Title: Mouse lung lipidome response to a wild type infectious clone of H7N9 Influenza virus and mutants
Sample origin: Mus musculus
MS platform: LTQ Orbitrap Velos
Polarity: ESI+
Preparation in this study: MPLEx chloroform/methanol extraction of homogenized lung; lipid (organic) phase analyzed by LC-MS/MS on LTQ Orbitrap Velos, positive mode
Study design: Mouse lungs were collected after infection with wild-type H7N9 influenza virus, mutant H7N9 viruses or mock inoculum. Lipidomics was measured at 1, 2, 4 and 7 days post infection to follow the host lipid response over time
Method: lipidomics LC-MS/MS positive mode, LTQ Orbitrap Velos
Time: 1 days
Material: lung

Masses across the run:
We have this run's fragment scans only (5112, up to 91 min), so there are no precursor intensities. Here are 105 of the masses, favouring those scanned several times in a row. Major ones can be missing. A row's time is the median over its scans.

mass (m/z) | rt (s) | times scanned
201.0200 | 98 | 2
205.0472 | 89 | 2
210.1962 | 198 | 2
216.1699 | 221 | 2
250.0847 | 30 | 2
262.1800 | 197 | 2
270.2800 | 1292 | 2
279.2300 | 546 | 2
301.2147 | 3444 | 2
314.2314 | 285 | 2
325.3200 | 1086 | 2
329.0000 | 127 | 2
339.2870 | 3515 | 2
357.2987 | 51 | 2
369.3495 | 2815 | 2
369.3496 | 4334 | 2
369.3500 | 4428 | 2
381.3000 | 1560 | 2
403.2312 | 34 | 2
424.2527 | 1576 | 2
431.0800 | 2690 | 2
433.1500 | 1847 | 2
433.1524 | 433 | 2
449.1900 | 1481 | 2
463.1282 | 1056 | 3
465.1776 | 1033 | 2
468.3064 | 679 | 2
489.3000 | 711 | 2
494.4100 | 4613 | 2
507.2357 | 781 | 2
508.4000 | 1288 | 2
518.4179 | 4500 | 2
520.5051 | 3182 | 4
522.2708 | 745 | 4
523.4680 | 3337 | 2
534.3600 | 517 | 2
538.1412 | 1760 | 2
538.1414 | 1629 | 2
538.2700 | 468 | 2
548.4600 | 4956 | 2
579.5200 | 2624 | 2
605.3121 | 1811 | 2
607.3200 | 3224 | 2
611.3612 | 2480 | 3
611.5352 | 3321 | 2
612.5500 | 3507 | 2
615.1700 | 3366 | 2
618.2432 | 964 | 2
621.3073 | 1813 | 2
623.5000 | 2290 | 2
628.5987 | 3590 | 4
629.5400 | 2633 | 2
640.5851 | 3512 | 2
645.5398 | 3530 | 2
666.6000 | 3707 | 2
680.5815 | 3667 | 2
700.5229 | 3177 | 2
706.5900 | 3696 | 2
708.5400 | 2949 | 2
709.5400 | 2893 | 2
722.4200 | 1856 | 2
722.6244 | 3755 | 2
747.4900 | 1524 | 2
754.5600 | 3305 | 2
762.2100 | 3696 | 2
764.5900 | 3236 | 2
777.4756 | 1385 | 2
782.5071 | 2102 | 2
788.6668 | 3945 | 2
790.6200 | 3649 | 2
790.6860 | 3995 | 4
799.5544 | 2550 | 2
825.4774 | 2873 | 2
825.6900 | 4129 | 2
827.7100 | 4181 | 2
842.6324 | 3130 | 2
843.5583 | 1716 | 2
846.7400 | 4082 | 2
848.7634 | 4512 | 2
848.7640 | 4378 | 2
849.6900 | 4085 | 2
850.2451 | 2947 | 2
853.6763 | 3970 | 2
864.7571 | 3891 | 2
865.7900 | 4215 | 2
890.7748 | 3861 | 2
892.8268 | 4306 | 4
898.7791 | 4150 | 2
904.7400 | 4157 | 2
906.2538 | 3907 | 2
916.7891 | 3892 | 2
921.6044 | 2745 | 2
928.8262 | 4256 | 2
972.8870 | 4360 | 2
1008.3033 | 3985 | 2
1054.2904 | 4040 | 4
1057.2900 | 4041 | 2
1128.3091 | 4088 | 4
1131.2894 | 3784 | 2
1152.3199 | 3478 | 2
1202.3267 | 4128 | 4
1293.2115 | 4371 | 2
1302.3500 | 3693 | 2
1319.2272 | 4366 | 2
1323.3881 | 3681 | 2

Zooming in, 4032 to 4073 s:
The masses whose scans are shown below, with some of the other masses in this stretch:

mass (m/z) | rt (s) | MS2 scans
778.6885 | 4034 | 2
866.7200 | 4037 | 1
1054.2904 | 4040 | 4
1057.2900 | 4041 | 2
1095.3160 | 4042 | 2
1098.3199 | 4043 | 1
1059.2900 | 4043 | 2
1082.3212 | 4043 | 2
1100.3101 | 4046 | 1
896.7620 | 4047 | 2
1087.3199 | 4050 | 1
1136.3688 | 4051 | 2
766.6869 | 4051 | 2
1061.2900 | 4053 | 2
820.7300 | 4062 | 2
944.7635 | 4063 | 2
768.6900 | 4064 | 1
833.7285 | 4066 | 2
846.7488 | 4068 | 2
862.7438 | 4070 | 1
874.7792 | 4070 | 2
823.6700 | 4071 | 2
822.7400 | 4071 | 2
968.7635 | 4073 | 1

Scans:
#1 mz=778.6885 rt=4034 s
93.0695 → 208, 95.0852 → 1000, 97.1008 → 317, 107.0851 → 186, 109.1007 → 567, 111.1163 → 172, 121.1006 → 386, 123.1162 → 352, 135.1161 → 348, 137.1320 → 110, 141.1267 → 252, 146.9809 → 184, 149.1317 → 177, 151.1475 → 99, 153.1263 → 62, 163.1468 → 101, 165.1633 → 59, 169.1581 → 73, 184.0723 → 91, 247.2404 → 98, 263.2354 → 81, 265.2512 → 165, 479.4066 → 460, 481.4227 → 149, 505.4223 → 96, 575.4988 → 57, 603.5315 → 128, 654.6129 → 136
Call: Lipid: TG 45:2 (C48H88O6, [M+NH4]+).

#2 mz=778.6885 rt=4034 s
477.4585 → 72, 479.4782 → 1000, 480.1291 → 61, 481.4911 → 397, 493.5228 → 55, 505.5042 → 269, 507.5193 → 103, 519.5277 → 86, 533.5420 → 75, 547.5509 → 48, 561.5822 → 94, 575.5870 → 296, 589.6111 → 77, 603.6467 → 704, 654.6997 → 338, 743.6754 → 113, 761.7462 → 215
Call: Ion formula probably C48H92NO6+. This scan alone may not settle the call.

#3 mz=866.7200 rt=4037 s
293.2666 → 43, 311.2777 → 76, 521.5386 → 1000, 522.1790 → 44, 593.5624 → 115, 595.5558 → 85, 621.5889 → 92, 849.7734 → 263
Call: Ion formula probably C55H96NO6+. This scan alone may not settle the call.

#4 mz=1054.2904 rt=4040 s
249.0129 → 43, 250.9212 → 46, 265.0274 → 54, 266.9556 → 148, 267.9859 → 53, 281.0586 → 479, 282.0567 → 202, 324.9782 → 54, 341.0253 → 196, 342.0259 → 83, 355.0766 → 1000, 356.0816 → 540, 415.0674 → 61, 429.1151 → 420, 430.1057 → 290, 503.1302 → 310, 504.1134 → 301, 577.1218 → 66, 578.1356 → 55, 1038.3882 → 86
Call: Likely siloxane background ion. This scan alone may not settle the call.

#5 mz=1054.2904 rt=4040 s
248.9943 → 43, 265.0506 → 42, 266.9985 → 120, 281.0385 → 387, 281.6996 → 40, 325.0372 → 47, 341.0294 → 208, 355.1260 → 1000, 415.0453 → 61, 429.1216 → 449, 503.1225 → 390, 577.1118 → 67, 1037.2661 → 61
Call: Likely siloxane background ion. This scan alone may not settle the call.

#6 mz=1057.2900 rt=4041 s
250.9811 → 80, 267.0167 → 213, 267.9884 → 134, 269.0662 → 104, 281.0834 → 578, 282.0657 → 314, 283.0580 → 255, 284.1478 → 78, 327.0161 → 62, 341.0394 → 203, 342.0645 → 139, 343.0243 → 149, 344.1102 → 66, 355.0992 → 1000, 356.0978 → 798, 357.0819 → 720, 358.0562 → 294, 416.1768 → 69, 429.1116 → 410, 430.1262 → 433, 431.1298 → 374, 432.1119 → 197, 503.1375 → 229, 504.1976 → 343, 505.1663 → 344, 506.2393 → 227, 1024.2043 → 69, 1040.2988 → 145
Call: Likely siloxane background ion. This scan alone may not settle the call.

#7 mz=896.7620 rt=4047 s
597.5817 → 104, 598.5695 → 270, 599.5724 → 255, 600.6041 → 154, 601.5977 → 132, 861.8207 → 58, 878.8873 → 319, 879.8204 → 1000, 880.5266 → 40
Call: Ion formula probably C57H102NO6+. This scan alone may not settle the call. Some main peaks are unassigned, so the spectrum may be mixed.

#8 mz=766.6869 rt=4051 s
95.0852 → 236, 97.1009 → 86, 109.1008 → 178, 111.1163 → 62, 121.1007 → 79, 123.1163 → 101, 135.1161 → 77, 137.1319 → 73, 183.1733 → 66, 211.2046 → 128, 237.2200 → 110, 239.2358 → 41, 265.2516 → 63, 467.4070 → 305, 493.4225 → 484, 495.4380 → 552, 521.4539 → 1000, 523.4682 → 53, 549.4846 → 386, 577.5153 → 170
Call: Lipid: TG 44:1 (C47H88O6, [M+NH4]+). Only the total of carbons and double bonds is known.

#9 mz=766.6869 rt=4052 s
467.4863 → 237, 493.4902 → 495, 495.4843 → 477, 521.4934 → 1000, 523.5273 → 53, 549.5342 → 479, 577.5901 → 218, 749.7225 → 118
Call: Ion formula probably C47H92NO6+.

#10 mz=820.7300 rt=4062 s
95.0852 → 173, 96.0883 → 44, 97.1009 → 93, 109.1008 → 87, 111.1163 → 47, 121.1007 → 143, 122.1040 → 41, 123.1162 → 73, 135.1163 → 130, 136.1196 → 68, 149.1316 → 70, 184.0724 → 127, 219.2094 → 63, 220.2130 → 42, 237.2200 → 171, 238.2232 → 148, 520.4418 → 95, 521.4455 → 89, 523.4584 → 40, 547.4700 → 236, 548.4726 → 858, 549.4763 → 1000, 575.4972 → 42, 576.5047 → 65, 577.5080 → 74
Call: Ion formula probably C51H98NO6+. This scan alone may not settle the call.

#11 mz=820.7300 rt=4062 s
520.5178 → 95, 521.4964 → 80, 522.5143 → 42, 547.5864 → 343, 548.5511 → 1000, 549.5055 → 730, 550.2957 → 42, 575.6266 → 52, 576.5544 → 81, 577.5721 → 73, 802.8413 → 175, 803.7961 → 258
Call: Ion formula probably C51H98NO6+. This scan alone may not settle the call.

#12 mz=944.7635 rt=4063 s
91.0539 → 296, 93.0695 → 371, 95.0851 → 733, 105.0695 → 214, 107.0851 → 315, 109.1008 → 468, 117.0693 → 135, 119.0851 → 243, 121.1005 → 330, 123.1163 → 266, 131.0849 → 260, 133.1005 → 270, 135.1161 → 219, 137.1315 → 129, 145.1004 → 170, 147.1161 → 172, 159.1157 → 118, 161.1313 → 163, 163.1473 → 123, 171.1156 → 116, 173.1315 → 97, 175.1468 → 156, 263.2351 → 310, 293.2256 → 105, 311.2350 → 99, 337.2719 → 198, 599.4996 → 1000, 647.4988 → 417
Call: [M+NH4]+ of TG 58:10, C61H98O6 (rule-based lipid annotation). Sum composition; the individual chains are not resolved.

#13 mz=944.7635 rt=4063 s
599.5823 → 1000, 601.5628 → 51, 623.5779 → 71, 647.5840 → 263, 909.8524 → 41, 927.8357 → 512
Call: Ion formula probably C61H102NO6+. This scan alone may not settle the call.

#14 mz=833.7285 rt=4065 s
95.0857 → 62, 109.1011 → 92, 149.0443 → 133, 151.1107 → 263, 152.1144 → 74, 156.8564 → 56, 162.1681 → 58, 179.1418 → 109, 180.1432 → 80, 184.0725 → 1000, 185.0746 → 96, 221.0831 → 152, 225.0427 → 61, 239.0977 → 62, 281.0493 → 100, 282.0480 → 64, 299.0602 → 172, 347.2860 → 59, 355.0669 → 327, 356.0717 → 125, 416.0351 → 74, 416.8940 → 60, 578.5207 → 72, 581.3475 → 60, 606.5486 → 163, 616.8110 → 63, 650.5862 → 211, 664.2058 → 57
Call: Low-mass fragments fit 109.1011 C8H13+, 95.0857 C7H11+.

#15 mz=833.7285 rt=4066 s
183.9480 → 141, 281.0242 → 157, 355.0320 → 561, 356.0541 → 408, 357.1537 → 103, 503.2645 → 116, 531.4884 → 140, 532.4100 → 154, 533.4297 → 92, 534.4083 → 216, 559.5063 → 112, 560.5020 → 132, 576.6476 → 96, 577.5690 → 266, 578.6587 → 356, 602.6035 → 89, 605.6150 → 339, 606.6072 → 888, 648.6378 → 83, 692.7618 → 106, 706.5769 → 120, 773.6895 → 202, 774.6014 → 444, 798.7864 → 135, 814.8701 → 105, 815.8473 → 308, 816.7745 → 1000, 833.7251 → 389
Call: Ion formula probably C51H97N2O6+. This ion alone may not settle the call.

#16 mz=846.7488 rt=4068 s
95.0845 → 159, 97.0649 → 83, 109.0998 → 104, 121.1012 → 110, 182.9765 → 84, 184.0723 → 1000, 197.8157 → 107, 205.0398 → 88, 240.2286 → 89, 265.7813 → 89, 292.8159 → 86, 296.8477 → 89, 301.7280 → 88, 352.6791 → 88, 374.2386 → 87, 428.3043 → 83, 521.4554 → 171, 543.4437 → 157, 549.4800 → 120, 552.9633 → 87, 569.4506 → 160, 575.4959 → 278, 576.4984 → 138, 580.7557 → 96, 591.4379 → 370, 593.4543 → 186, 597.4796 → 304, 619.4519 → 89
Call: Low-mass fragments fit 121.1012 C9H13+, 97.0649 C6H9O+, 95.0845 C7H11+.

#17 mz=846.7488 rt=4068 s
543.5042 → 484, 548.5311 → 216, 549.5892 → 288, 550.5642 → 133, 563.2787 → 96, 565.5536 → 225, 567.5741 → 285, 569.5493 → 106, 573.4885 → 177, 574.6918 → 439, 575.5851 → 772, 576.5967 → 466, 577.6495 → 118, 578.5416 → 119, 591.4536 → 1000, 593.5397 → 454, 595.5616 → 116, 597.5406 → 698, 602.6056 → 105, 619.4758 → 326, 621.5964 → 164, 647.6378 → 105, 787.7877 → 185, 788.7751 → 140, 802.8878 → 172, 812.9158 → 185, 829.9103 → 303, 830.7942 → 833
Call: Ion formula probably C53H100NO6+.

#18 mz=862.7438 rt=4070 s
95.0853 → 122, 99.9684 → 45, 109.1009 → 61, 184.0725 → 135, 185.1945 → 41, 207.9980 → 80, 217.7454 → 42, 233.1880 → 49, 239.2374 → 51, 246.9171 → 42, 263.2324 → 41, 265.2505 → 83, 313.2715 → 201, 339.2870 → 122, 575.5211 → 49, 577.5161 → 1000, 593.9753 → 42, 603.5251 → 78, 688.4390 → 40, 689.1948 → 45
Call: Ion formula probably C53H100NO7+.

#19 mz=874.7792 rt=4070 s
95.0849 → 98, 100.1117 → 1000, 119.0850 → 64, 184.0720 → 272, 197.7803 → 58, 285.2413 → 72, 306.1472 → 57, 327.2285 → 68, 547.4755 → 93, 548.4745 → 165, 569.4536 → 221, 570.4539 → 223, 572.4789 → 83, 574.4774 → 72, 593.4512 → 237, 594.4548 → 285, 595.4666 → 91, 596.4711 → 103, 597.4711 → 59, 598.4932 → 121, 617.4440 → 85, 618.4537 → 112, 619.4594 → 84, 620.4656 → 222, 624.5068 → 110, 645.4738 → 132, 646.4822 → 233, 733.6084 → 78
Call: Ion formula probably C55H104NO6+.

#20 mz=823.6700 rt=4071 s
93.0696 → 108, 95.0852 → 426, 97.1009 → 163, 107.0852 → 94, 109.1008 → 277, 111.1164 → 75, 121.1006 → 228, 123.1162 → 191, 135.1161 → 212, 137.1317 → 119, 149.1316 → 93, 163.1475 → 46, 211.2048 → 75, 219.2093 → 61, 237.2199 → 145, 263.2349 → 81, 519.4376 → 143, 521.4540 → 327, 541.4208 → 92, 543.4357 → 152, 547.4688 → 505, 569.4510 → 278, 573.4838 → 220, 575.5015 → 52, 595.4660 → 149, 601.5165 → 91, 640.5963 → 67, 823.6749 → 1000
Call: Ion formula probably C51H92NaO6+.

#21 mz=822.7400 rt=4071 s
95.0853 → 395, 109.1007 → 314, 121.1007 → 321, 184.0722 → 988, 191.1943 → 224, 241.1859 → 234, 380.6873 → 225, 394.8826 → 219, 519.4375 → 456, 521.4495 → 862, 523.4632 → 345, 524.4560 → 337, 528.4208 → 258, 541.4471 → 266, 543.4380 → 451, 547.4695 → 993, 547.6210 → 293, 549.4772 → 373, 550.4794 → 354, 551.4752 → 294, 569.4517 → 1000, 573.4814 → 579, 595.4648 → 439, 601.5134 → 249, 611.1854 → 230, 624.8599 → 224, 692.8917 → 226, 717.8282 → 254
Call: Low-mass fragments fit 121.1007 C9H13+, 109.1007 C8H13+, 95.0853 C7H11+.

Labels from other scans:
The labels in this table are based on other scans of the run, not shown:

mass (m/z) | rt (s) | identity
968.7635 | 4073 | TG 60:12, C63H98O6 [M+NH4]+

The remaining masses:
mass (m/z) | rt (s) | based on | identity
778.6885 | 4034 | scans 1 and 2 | TG 45:2, C48H88O6 [M+NH4]+
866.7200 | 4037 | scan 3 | tentatively C55H96NO6+
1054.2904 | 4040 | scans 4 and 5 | probably a siloxane background ion
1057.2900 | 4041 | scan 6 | probably a siloxane background ion
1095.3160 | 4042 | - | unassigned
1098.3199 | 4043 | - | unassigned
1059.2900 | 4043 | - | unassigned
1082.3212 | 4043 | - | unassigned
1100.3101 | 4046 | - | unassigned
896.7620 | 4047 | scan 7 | tentatively C57H102NO6+ (the spectrum may be mixed)
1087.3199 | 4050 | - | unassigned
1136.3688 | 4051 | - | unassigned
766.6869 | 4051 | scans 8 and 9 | TG 44:1, C47H88O6 [M+NH4]+
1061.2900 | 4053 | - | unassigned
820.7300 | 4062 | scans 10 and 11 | tentatively C51H98NO6+
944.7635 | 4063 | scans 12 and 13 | TG 58:10, C61H98O6 [M+NH4]+
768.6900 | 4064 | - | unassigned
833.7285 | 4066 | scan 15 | tentatively C51H97N2O6+
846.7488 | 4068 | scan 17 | tentatively C53H100NO6+
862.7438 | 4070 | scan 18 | tentatively C53H100NO7+
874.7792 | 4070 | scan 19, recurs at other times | tentatively C55H104NO6+ (perhaps background, or a peak's tail)
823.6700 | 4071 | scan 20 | tentatively C51H92NaO6+
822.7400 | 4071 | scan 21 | unassigned